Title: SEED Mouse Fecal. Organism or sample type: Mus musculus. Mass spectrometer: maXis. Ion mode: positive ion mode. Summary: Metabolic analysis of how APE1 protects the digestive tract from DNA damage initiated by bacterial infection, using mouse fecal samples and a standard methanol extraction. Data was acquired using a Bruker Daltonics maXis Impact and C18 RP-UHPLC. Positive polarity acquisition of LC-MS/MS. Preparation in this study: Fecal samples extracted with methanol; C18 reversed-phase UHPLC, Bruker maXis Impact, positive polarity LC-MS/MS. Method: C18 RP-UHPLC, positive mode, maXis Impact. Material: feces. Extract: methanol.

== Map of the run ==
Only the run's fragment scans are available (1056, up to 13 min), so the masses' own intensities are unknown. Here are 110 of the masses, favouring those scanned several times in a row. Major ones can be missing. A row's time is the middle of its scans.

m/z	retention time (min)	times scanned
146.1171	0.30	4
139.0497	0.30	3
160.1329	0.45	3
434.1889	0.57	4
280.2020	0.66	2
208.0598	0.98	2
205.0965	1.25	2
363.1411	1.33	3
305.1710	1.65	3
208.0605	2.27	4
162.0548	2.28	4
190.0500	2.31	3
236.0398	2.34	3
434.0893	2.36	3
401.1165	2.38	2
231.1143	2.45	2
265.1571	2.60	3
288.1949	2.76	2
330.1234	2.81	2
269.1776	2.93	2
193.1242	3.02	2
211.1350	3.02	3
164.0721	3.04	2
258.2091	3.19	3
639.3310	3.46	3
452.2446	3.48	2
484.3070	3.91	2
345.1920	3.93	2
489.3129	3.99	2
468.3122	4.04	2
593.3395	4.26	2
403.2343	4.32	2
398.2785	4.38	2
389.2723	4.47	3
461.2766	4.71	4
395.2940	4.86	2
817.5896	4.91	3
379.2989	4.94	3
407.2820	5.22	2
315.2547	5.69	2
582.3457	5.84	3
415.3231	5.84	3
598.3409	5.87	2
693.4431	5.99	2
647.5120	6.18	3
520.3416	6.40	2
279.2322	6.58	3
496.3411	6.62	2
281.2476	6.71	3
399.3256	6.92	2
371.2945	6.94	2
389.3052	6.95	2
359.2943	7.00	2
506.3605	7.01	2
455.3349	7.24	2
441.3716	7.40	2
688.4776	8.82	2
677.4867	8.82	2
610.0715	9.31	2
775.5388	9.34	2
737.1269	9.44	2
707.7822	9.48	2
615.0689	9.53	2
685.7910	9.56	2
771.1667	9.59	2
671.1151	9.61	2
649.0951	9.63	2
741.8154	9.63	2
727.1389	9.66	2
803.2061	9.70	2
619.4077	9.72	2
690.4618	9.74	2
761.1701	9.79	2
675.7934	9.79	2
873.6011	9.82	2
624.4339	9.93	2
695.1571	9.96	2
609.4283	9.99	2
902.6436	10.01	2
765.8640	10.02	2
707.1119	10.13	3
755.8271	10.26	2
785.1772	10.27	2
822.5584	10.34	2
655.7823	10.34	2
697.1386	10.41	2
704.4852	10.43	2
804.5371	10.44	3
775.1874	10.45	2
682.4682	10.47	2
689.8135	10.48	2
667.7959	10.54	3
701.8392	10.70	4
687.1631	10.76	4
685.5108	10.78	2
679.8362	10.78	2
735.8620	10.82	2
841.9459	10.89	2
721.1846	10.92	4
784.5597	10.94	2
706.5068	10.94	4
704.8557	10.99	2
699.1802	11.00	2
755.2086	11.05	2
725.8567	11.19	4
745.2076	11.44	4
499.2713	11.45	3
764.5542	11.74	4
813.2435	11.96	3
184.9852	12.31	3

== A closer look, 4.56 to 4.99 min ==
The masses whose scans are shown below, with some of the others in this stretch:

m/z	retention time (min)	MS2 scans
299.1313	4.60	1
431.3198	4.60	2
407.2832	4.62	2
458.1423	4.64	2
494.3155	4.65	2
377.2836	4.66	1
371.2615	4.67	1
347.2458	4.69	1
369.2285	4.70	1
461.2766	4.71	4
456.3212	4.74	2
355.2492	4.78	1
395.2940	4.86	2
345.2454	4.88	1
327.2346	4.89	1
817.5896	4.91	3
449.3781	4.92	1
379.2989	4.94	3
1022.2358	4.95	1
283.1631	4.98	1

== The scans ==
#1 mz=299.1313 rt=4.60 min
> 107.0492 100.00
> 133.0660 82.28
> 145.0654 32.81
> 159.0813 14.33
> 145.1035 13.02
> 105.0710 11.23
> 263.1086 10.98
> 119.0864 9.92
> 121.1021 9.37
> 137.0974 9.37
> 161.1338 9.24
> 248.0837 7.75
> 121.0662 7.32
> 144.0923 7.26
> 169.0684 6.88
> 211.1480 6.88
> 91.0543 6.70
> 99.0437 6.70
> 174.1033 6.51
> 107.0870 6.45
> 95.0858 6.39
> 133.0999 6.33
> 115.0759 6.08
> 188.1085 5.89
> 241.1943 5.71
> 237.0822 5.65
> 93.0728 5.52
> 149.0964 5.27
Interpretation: Ion formula probably C18H19O4+.
Annotated peaks: m/z 91.0543 C7H7+; m/z 95.0858 C7H11+; m/z 99.0437 C5H7O2+; m/z 105.0710 C8H9+; m/z 107.0492 C7H7O+; m/z 107.0870 C8H11+; m/z 115.0759 C6H11O2+; m/z 119.0864 C9H11+; m/z 121.0662 C8H9O+; m/z 121.1021 C9H13+; m/z 133.0660 C9H9O+; m/z 133.0999 C10H13+; m/z 137.0974 C9H13O+; m/z 145.0654 C10H9O+; m/z 149.0964 C10H13O+; m/z 159.0813 C11H11O+; m/z 211.1480 C16H19+; m/z 263.1086 C18H15O2+

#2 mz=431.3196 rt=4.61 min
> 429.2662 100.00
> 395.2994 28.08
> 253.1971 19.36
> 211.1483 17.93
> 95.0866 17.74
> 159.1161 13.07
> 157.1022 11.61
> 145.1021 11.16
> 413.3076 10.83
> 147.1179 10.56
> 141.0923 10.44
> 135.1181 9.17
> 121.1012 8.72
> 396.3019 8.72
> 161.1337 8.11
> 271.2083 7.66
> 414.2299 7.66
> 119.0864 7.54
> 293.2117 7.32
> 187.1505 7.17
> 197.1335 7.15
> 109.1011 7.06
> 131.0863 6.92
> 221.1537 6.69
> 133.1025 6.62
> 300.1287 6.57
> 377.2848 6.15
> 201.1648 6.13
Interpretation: Composition C27H43O4+; not identified further. A better scan would help confirm this.
Annotated peaks: m/z 95.0866 C7H11+; m/z 109.1011 C8H13+; m/z 119.0864 C9H11+; m/z 121.1012 C9H13+; m/z 131.0863 C10H11+; m/z 133.1025 C10H13+; m/z 135.1181 C10H15+; m/z 141.0923 C8H13O2+; m/z 145.1021 C11H13+; m/z 147.1179 C11H15+; m/z 157.1022 C12H13+; m/z 159.1161 C12H15+; m/z 161.1337 C12H17+; m/z 187.1505 C14H19+; m/z 197.1335 C15H17+; m/z 201.1648 C15H21+; m/z 211.1483 C16H19+; m/z 221.1537 C14H21O2+; m/z 253.1971 C19H25+; m/z 271.2083 C19H27O+; m/z 293.2117 C18H29O3+; m/z 377.2848 C27H37O+; m/z 395.2994 C27H39O2+; m/z 413.3076 C27H41O3+

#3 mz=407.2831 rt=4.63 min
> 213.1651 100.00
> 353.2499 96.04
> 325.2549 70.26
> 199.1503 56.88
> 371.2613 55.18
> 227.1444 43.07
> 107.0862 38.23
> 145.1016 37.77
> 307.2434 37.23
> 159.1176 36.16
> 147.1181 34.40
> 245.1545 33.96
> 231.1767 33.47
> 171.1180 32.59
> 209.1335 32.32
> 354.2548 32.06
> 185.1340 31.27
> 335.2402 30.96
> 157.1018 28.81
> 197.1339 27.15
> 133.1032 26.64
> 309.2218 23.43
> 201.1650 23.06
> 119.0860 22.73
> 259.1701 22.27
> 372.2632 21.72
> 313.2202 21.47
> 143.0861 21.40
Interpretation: Likely formula C24H38O5 ([M+H]+, ion C24H39O5+). Class: Steroids and steroid derivatives. A better scan would help confirm this.
Annotated peaks: m/z 107.0862 C8H11+; m/z 119.0860 C9H11+; m/z 133.1032 C10H13+; m/z 143.0861 C11H11+; m/z 145.1016 C11H13+; m/z 147.1181 C11H15+; m/z 157.1018 C12H13+; m/z 159.1176 C12H15+; m/z 171.1180 C13H15+; m/z 185.1340 C14H17+; m/z 197.1339 C15H17+; m/z 199.1503 C15H19+; m/z 201.1650 C15H21+; m/z 209.1335 C16H17+; m/z 213.1651 C16H21+; m/z 231.1767 C16H23O+; m/z 245.1545 C16H21O2+; m/z 259.1701 C17H23O2+; m/z 307.2434 C23H31+; m/z 309.2218 C22H29O+; m/z 313.2202 C21H29O2+; m/z 325.2549 C23H33O+; m/z 335.2402 C24H31O+; m/z 353.2499 C24H33O2+; m/z 371.2613 C24H35O3+
Candidates for C24H38O5 [M+H]+, with the chance of each: 23% 3-Dehydrocholic acid, CC(CCC(=O)O)C1CCC2C3C(O)CC4CC(=O)CCC4(C)C3CC(O)C12C; 7% 6alpha,7alpha-Dihydroxy-3-oxo-5beta-cholan-24-oic Acid, CC(CCC(=O)O)C1CCC2C3C(O)C(O)C4CC(=O)CCC4(C)C3CCC12C; 5% 6beta,12alpha-Dihydroxy-3-oxo-5beta-cholan-24-oic Acid, CC(CCC(=O)O)C1CCC2C3CC(O)C4CC(=O)CCC4(C)C3CC(O)C12C; 3% 3alpha,12beta-Dihydroxy-11-oxo-5beta-cholan-24-oic Acid, CC(CCC(=O)O)C1CCC2C3CCC4CC(O)CCC4(C)C3C(=O)C(O)C12C; 62% not listed

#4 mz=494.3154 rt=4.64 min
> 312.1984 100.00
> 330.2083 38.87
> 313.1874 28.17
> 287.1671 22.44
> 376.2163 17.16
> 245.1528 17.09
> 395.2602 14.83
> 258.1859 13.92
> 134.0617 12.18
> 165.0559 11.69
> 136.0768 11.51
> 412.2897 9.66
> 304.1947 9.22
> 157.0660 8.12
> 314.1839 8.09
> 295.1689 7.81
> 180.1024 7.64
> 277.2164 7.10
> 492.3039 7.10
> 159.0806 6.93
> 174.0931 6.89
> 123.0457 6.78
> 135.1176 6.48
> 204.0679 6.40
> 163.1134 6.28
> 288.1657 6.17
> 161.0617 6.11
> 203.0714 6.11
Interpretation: Likely formula C27H43NO7 ([M+H]+, ion C27H44NO7+). A better scan would help confirm this.
Annotated peaks: m/z 123.0457 C7H7O2+; m/z 134.0617 C8H8NO+; m/z 135.1176 C10H15+; m/z 136.0768 C8H10NO+; m/z 157.0660 C11H9O+; m/z 159.0806 C11H11O+; m/z 161.0617 C10H9O2+; m/z 163.1134 C11H15O+; m/z 165.0559 C9H9O3+; m/z 174.0931 C11H12NO+; m/z 180.1024 C10H14NO2+; m/z 203.0714 C12H11O3+; m/z 204.0679 C11H10NO3+; m/z 245.1528 C16H21O2+; m/z 258.1859 C17H24NO+; m/z 277.2164 C18H29O2+; m/z 287.1671 C18H23O3+; m/z 304.1947 C18H26NO3+; m/z 330.2083 C20H28NO3+; m/z 376.2163 C21H30NO5+; m/z 395.2602 C26H35O3+; m/z 412.2897 C26H38NO3+

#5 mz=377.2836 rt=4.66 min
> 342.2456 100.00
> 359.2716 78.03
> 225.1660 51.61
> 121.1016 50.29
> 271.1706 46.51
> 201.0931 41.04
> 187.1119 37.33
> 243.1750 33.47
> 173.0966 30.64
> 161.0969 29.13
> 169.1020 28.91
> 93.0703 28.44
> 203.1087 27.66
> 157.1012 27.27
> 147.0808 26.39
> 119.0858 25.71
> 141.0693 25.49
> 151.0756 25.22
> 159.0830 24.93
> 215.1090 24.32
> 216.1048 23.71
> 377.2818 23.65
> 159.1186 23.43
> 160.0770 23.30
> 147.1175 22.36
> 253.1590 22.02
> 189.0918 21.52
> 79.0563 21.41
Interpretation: Likely formula C22H36N2O3 ([M+H]+, ion C22H37N2O3+).
Annotated peaks: m/z 93.0703 C7H9+; m/z 119.0858 C9H11+; m/z 121.1016 C9H13+; m/z 141.0693 C11H9+; m/z 147.0808 C10H11O+; m/z 147.1175 C11H15+; m/z 151.0756 C9H11O2+; m/z 157.1012 C12H13+; m/z 159.1186 C12H15+; m/z 160.0770 C10H10NO+; m/z 161.0969 C11H13O+; m/z 169.1020 C13H13+; m/z 173.0966 C12H13O+; m/z 187.1119 C13H15O+; m/z 189.0918 C12H13O2+; m/z 201.0931 C13H13O2+; m/z 203.1087 C13H15O2+; m/z 243.1750 C17H23O+; m/z 342.2456 C22H32NO2+; m/z 359.2716 C22H35N2O2+; m/z 377.2818 C22H37N2O3+ precursor

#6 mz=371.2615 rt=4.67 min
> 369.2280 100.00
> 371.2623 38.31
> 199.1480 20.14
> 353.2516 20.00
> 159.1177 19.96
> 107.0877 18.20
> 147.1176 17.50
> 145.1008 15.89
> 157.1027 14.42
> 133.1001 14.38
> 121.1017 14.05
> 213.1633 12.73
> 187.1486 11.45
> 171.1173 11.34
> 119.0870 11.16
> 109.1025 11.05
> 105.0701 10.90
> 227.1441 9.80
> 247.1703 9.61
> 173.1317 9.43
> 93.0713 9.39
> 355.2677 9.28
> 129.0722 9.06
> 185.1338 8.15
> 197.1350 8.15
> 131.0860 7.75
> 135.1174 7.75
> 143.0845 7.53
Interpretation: Comes out with scan 3, and together they fit one molecule, C24H38O5, as [M+H]+ there and [M+H-2H2O]+ here. The ion is then C24H35O3+.
Annotated peaks: m/z 93.0713 C7H9+; m/z 105.0701 C8H9+; m/z 109.1025 C8H13+; m/z 119.0870 C9H11+; m/z 121.1017 C9H13+; m/z 131.0860 C10H11+; m/z 133.1001 C10H13+; m/z 135.1174 C10H15+; m/z 143.0845 C11H11+; m/z 145.1008 C11H13+; m/z 147.1176 C11H15+; m/z 157.1027 C12H13+; m/z 159.1177 C12H15+; m/z 171.1173 C13H15+; m/z 173.1317 C13H17+; m/z 185.1338 C14H17+; m/z 187.1486 C14H19+; m/z 197.1350 C15H17+; m/z 199.1480 C15H19+; m/z 213.1633 C16H21+; m/z 227.1441 C16H19O+; m/z 247.1703 C16H23O2+; m/z 353.2516 C24H33O2+; m/z 371.2623 C24H35O3+ precursor

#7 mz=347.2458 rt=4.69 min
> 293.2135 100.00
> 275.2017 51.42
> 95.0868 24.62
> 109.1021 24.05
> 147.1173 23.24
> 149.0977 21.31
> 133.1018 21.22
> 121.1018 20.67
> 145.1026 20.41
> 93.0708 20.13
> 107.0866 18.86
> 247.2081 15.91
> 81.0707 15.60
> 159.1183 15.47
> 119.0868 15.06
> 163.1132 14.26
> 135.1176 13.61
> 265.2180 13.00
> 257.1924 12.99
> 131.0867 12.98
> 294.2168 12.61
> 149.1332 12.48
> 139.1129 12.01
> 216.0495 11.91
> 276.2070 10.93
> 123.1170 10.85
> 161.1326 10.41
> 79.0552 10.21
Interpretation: Likely formula C18H34O6 ([M+H]+, ion C18H35O6+). A better scan would help confirm this.
Annotated peaks: m/z 79.0552 C6H7+; m/z 81.0707 C6H9+; m/z 93.0708 C7H9+; m/z 95.0868 C7H11+; m/z 107.0866 C8H11+; m/z 109.1021 C8H13+; m/z 119.0868 C9H11+; m/z 121.1018 C9H13+; m/z 123.1170 C9H15+; m/z 131.0867 C10H11+; m/z 133.1018 C10H13+; m/z 135.1176 C10H15+; m/z 139.1129 C9H15O+; m/z 145.1026 C11H13+; m/z 147.1173 C11H15+; m/z 149.0977 C10H13O+; m/z 149.1332 C11H17+; m/z 159.1183 C12H15+; m/z 161.1326 C12H17+; m/z 163.1132 C11H15O+; m/z 247.2081 C17H27O+; m/z 257.1924 C18H25O+; m/z 265.2180 C17H29O2+; m/z 275.2017 C18H27O2+; m/z 293.2135 C18H29O3+
Candidates for C18H34O6 [M+H]+, with the chance of each: 23% Phloionic acid, O=C(O)CCCCCCCC(O)C(O)CCCCCCCC(=O)O; 77% not listed

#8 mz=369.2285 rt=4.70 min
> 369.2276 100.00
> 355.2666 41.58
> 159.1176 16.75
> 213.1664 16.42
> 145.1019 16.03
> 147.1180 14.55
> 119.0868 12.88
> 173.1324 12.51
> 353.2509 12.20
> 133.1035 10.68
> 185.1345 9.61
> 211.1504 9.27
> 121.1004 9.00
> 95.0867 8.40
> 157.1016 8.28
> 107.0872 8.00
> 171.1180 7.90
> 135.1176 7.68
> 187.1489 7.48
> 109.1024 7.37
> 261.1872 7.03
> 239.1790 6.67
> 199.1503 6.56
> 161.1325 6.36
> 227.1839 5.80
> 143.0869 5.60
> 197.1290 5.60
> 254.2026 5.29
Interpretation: Appears at about the same time as scan 7, and the two masses fit one molecule, C18H34O6, as [M+H]+ there and [M+Na]+ here. Without that clue: Ion formula probably C20H33O6+. Another ion of the same compound would help confirm this.
Annotated peaks: m/z 95.0867 C7H11+; m/z 107.0872 C8H11+; m/z 109.1024 C8H13+; m/z 119.0868 C9H11+; m/z 121.1004 C9H13+; m/z 135.1176 C10H15+; m/z 143.0869 C11H11+; m/z 145.1019 C11H13+; m/z 147.1180 C11H15+; m/z 157.1016 C12H13+; m/z 159.1176 C12H15+; m/z 161.1325 C12H17+; m/z 171.1180 C13H15+; m/z 173.1324 C13H17+; m/z 185.1345 C14H17+; m/z 187.1489 C14H19+; m/z 199.1503 C15H19+; m/z 239.1790 C18H23+; m/z 261.1872 C17H25O2+; m/z 369.2276 C20H33O6+ precursor

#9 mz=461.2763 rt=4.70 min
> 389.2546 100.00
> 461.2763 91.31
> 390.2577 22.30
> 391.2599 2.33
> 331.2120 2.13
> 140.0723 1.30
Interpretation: [M+Na]+ of C21H42O9; a weak lead is CCCCCCOCCOCCOCCOCCOCCOCCOCCC(=O)O or something close to it.
Candidates for C21H42O9 [M+Na]+, with the chance of each: 41% CCCCCCOCCOCCOCCOCCOCCOCCOCCC(=O)O; 8% CC(O)COC(C)COC(C)COC(C)COC(C)COC(C)COCCC(=O)O; 51% not listed

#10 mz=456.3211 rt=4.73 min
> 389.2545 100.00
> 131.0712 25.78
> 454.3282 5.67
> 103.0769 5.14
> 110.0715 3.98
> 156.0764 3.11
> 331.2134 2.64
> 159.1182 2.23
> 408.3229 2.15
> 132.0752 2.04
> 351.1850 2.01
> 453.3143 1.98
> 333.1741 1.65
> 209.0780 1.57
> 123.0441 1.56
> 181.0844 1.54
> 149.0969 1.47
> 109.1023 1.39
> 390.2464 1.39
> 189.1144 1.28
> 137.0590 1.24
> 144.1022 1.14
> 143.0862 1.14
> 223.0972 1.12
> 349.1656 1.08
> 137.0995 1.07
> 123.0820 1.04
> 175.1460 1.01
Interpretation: Appears at about the same time as scan 9, and the two masses fit one molecule, C21H42O9, as [M+Na]+ there and [M+NH4]+ here. The ion is then C21H46NO9+.
Annotated peaks: m/z 103.0769 C5H11O2+; m/z 131.0712 C6H11O3+; m/z 389.2545 C20H37O7+

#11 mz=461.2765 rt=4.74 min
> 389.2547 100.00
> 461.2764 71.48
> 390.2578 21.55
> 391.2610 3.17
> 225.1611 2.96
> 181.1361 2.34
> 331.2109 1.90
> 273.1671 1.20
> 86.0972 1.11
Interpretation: [M+Na]+ of C21H42O9; a weak lead is CCCCCCOCCOCCOCCOCCOCCOCCOCCC(=O)O or something close to it.
Candidates for C21H42O9 [M+Na]+, with the chance of each: 41% CCCCCCOCCOCCOCCOCCOCCOCCOCCC(=O)O; 8% CC(O)COC(C)COC(C)COC(C)COC(C)COC(C)COCCC(=O)O; 51% not listed

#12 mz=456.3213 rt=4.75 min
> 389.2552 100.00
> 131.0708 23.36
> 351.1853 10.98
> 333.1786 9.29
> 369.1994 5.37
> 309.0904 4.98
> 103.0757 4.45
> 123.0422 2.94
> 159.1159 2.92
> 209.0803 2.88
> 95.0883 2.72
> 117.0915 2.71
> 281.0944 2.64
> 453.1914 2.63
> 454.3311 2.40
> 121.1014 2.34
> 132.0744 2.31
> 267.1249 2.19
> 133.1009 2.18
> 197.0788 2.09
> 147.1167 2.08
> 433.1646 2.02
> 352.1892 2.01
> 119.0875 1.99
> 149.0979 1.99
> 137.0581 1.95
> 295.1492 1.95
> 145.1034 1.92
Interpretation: Appears at about the same time as scan 9, and together they fit one molecule, C21H42O9, as [M+Na]+ there and [M+NH4]+ here. So this ion is probably C21H46NO9+.
Annotated peaks: m/z 103.0757 C5H11O2+; m/z 131.0708 C6H11O3+; m/z 389.2552 C20H37O7+

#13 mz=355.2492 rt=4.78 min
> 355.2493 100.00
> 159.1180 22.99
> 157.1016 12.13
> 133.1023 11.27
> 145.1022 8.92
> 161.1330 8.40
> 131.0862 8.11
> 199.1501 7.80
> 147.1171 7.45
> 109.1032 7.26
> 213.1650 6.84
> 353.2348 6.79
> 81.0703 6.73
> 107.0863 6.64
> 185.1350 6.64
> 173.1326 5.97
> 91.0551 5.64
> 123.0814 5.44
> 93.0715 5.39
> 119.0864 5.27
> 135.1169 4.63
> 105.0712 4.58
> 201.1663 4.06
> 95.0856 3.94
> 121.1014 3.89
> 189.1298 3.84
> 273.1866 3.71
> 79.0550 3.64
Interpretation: Ion formula probably C20H35O5+.
Annotated peaks: m/z 79.0550 C6H7+; m/z 81.0703 C6H9+; m/z 91.0551 C7H7+; m/z 93.0715 C7H9+; m/z 95.0856 C7H11+; m/z 105.0712 C8H9+; m/z 107.0863 C8H11+; m/z 109.1032 C8H13+; m/z 119.0864 C9H11+; m/z 121.1014 C9H13+; m/z 123.0814 C8H11O+; m/z 131.0862 C10H11+; m/z 133.1023 C10H13+; m/z 135.1169 C10H15+; m/z 145.1022 C11H13+; m/z 147.1171 C11H15+; m/z 157.1016 C12H13+; m/z 159.1180 C12H15+; m/z 161.1330 C12H17+; m/z 173.1326 C13H17+; m/z 189.1298 C13H17O+; m/z 273.1866 C18H25O2+; m/z 355.2493 C20H35O5+ precursor

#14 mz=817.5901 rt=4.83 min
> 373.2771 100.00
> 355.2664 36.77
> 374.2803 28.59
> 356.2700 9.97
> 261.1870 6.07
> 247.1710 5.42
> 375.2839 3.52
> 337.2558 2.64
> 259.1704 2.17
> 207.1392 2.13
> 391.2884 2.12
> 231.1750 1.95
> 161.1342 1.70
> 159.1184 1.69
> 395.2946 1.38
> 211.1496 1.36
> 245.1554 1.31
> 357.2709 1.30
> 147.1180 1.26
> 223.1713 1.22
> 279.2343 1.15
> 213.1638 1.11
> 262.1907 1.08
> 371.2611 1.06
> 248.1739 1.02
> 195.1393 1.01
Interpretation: Ion formula probably C48H81O10+. A better scan would help confirm this.
Annotated peaks: m/z 247.1710 C16H23O2+; m/z 261.1870 C17H25O2+; m/z 355.2664 C24H35O2+; m/z 373.2771 C24H37O3+

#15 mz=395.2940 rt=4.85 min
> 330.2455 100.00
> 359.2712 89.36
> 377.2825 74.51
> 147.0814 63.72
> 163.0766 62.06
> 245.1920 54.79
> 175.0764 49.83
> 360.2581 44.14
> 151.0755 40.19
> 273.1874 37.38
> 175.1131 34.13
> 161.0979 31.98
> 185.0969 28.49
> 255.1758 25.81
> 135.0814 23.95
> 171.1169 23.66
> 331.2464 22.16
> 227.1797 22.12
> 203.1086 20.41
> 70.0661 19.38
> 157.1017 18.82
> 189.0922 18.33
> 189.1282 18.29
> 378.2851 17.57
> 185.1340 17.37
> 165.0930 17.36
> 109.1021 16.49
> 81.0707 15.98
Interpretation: Likely formula C22H38N2O4 ([M+H]+, ion C22H39N2O4+). A better scan would help confirm this.
Annotated peaks: m/z 70.0661 C4H8N+; m/z 81.0707 C6H9+; m/z 109.1021 C8H13+; m/z 135.0814 C9H11O+; m/z 147.0814 C10H11O+; m/z 151.0755 C9H11O2+; m/z 157.1017 C12H13+; m/z 161.0979 C11H13O+; m/z 163.0766 C10H11O2+; m/z 165.0930 C10H13O2+; m/z 171.1169 C13H15+; m/z 175.0764 C11H11O2+; m/z 175.1131 C12H15O+; m/z 185.0969 C13H13O+; m/z 185.1340 C14H17+; m/z 189.0922 C12H13O2+; m/z 189.1282 C13H17O+; m/z 203.1086 C13H15O2+; m/z 245.1920 C17H25O+; m/z 330.2455 C21H32NO2+; m/z 359.2712 C22H35N2O2+; m/z 360.2581 C22H34NO3+; m/z 377.2825 C22H37N2O3+

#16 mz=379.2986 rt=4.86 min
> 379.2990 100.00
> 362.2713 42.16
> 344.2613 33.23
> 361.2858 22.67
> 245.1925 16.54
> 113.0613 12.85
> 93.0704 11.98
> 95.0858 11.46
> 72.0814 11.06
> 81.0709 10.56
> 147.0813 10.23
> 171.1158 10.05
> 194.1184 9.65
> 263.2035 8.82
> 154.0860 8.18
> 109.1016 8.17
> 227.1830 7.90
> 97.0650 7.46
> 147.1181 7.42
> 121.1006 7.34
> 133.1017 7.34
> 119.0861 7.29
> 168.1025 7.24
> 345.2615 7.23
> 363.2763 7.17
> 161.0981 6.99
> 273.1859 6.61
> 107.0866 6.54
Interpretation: Ion formula probably C22H39N2O3+. A better scan would help confirm this.
Annotated peaks: m/z 72.0814 C4H10N+; m/z 81.0709 C6H9+; m/z 93.0704 C7H9+; m/z 95.0858 C7H11+; m/z 97.0650 C6H9O+; m/z 107.0866 C8H11+; m/z 109.1016 C8H13+; m/z 113.0613 C6H9O2+; m/z 119.0861 C9H11+; m/z 121.1006 C9H13+; m/z 133.1017 C10H13+; m/z 147.0813 C10H11O+; m/z 147.1181 C11H15+; m/z 154.0860 C8H12NO2+; m/z 161.0981 C11H13O+; m/z 168.1025 C9H14NO2+; m/z 171.1158 C13H15+; m/z 194.1184 C11H16NO2+; m/z 245.1925 C17H25O+; m/z 263.2035 C17H27O2+; m/z 344.2613 C22H34NO2+; m/z 361.2858 C22H37N2O2+; m/z 362.2713 C22H36NO3+; m/z 379.2990 C22H39N2O3+ precursor

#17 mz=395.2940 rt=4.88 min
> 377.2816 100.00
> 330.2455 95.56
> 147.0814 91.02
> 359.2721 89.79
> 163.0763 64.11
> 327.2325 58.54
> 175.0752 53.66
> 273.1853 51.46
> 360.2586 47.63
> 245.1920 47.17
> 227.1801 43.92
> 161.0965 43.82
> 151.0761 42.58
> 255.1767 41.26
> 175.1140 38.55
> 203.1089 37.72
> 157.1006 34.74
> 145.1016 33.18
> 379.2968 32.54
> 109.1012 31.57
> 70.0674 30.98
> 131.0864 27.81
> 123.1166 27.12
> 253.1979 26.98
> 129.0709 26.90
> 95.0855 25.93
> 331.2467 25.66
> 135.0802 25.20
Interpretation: Likely formula C22H38N2O4 ([M+H]+, ion C22H39N2O4+). A better scan would help confirm this.
Annotated peaks: m/z 95.0855 C7H11+; m/z 109.1012 C8H13+; m/z 123.1166 C9H15+; m/z 129.0709 C10H9+; m/z 131.0864 C10H11+; m/z 135.0802 C9H11O+; m/z 145.1016 C11H13+; m/z 147.0814 C10H11O+; m/z 151.0761 C9H11O2+; m/z 157.1006 C12H13+; m/z 161.0965 C11H13O+; m/z 163.0763 C10H11O2+; m/z 175.0752 C11H11O2+; m/z 175.1140 C12H15O+; m/z 203.1089 C13H15O2+; m/z 245.1920 C17H25O+; m/z 253.1979 C19H25+; m/z 330.2455 C21H32NO2+; m/z 359.2721 C22H35N2O2+; m/z 377.2816 C22H37N2O3+

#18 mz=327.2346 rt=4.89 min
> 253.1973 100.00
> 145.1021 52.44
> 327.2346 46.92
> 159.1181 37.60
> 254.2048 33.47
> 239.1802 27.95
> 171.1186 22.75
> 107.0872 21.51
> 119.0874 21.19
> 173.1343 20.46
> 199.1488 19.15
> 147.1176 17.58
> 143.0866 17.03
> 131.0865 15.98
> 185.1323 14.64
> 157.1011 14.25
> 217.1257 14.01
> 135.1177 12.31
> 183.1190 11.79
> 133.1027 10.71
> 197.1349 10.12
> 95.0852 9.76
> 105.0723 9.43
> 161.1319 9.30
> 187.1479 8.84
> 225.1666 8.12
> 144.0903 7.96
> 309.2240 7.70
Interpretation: Ion formula probably C22H31O2+.
Annotated peaks: m/z 95.0852 C7H11+; m/z 107.0872 C8H11+; m/z 119.0874 C9H11+; m/z 131.0865 C10H11+; m/z 133.1027 C10H13+; m/z 135.1177 C10H15+; m/z 143.0866 C11H11+; m/z 145.1021 C11H13+; m/z 147.1176 C11H15+; m/z 157.1011 C12H13+; m/z 159.1181 C12H15+; m/z 161.1319 C12H17+; m/z 171.1186 C13H15+; m/z 173.1343 C13H17+; m/z 183.1190 C14H15+; m/z 185.1323 C14H17+; m/z 187.1479 C14H19+; m/z 197.1349 C15H17+; m/z 199.1488 C15H19+; m/z 225.1666 C17H21+; m/z 239.1802 C18H23+; m/z 253.1973 C19H25+; m/z 309.2240 C22H29O+; m/z 327.2346 C22H31O2+ precursor

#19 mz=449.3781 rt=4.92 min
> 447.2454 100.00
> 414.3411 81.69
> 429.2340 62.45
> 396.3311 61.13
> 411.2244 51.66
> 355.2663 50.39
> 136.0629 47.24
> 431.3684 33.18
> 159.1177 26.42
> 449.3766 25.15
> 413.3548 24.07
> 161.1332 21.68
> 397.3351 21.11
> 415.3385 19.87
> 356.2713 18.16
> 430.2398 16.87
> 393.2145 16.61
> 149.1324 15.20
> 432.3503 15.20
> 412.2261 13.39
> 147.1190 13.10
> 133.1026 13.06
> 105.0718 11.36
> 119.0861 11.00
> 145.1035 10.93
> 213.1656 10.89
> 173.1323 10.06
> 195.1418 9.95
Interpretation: Likely formula C27H48N2O3 ([M+H]+, ion C27H49N2O3+). Class: Steroids and steroid derivatives. A better scan would help confirm this.
Annotated peaks: m/z 105.0718 C8H9+; m/z 119.0861 C9H11+; m/z 133.1026 C10H13+; m/z 149.1324 C11H17+; m/z 159.1177 C12H15+; m/z 161.1332 C12H17+; m/z 173.1323 C13H17+; m/z 213.1656 C16H21+; m/z 396.3311 C27H42NO+; m/z 413.3548 C27H45N2O+; m/z 414.3411 C27H44NO2+; m/z 431.3684 C27H47N2O2+; m/z 432.3503 C27H46NO3+; m/z 449.3766 C27H49N2O3+ precursor

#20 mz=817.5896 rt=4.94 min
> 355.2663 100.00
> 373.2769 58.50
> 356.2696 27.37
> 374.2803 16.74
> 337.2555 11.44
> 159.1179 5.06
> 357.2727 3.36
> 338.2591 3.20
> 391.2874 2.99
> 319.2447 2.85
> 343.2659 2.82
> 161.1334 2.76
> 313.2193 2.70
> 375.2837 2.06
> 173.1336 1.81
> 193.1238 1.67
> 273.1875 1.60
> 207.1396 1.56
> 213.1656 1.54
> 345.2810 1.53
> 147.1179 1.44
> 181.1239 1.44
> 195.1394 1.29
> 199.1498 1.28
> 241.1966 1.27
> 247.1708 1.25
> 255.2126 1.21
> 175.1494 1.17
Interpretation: Ion formula probably C48H81O10+. A better scan would help confirm this.
Annotated peaks: m/z 159.1179 C12H15+; m/z 355.2663 C24H35O2+; m/z 373.2769 C24H37O3+

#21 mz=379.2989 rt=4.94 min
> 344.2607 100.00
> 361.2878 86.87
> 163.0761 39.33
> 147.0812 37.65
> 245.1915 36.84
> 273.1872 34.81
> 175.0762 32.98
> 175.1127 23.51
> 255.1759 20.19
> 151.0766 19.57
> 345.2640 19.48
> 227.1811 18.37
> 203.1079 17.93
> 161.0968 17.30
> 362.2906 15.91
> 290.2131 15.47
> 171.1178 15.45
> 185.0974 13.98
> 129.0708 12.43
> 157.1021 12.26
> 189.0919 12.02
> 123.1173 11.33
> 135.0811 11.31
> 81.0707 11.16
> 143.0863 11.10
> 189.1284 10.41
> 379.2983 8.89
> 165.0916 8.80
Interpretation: Ion formula probably C22H39N2O3+.
Annotated peaks: m/z 81.0707 C6H9+; m/z 123.1173 C9H15+; m/z 129.0708 C10H9+; m/z 135.0811 C9H11O+; m/z 143.0863 C11H11+; m/z 147.0812 C10H11O+; m/z 151.0766 C9H11O2+; m/z 157.1021 C12H13+; m/z 161.0968 C11H13O+; m/z 163.0761 C10H11O2+; m/z 165.0916 C10H13O2+; m/z 171.1178 C13H15+; m/z 175.0762 C11H11O2+; m/z 175.1127 C12H15O+; m/z 185.0974 C13H13O+; m/z 189.0919 C12H13O2+; m/z 189.1284 C13H17O+; m/z 203.1079 C13H15O2+; m/z 245.1915 C17H25O+; m/z 290.2131 C18H28NO2+; m/z 344.2607 C22H34NO2+; m/z 361.2878 C22H37N2O2+; m/z 379.2983 C22H39N2O3+ precursor

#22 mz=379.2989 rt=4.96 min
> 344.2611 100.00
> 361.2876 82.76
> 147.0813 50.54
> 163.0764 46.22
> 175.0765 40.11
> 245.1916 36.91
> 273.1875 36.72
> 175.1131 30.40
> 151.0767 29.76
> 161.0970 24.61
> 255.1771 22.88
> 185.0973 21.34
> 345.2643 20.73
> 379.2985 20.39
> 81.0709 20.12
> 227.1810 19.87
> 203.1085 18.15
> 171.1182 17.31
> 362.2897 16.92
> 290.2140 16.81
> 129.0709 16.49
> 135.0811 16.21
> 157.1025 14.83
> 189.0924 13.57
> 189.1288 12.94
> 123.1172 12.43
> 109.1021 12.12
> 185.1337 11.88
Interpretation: Ion formula probably C22H39N2O3+.
Annotated peaks: m/z 81.0709 C6H9+; m/z 109.1021 C8H13+; m/z 123.1172 C9H15+; m/z 129.0709 C10H9+; m/z 135.0811 C9H11O+; m/z 147.0813 C10H11O+; m/z 151.0767 C9H11O2+; m/z 157.1025 C12H13+; m/z 161.0970 C11H13O+; m/z 163.0764 C10H11O2+; m/z 171.1182 C13H15+; m/z 175.0765 C11H11O2+; m/z 175.1131 C12H15O+; m/z 185.0973 C13H13O+; m/z 185.1337 C14H17+; m/z 189.0924 C12H13O2+; m/z 189.1288 C13H17O+; m/z 203.1085 C13H15O2+; m/z 245.1916 C17H25O+; m/z 290.2140 C18H28NO2+; m/z 344.2611 C22H34NO2+; m/z 361.2876 C22H37N2O2+; m/z 379.2985 C22H39N2O3+ precursor

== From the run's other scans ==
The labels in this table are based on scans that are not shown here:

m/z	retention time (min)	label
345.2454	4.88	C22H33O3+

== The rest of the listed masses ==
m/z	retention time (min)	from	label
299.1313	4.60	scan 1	tentatively C18H19O4+
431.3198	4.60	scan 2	probably C27H43O4+
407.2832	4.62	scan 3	probably C24H38O5 [M+H]+
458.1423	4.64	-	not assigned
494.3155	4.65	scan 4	probably C27H43NO7 [M+H]+
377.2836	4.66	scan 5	probably C22H36N2O3 [M+H]+
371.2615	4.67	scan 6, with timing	probably [M+H-2H2O]+ of the molecule that gives 407.2832 (C24H38O5)
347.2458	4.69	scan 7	probably C18H34O6 [M+H]+
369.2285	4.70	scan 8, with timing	tentatively C20H33O6+, though it may just be [M+Na]+ of the molecule that gives 347.2458 (C18H34O6)
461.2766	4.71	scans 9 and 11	tentatively CCCCCCOCCOCCOCCOCCOCCOCCOCCC(=O)O or an isomer, C21H42O9 [M+Na]+, usually a lab contaminant
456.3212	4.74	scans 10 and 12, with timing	probably [M+NH4]+ of the molecule that gives 461.2766 (tentatively CCCCCCOCCOCCOCCOCCOCCOCCOCCC(=O)O or an isomer), usually a lab contaminant
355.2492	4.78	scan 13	tentatively C20H35O5+
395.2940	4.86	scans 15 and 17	probably C22H38N2O4 [M+H]+
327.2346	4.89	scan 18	tentatively C22H31O2+
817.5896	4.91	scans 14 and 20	tentatively C48H81O10+
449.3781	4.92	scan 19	probably C27H48N2O3 [M+H]+
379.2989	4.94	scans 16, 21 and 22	tentatively C22H39N2O3+
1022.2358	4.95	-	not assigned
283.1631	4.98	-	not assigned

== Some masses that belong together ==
- At 4.62 min, 2 masses probably come from one molecule, C24H38O5: 407.2832 [M+H]+ and 371.2615 [M+H-2H2O]+.
- At 4.71 min, 2 masses probably come from one molecule, tentatively CCCCCCOCCOCCOCCOCCOCCOCCOCCC(=O)O or an isomer (C21H42O9), usually a lab contaminant: 461.2766 [M+Na]+ and 456.3212 [M+NH4]+.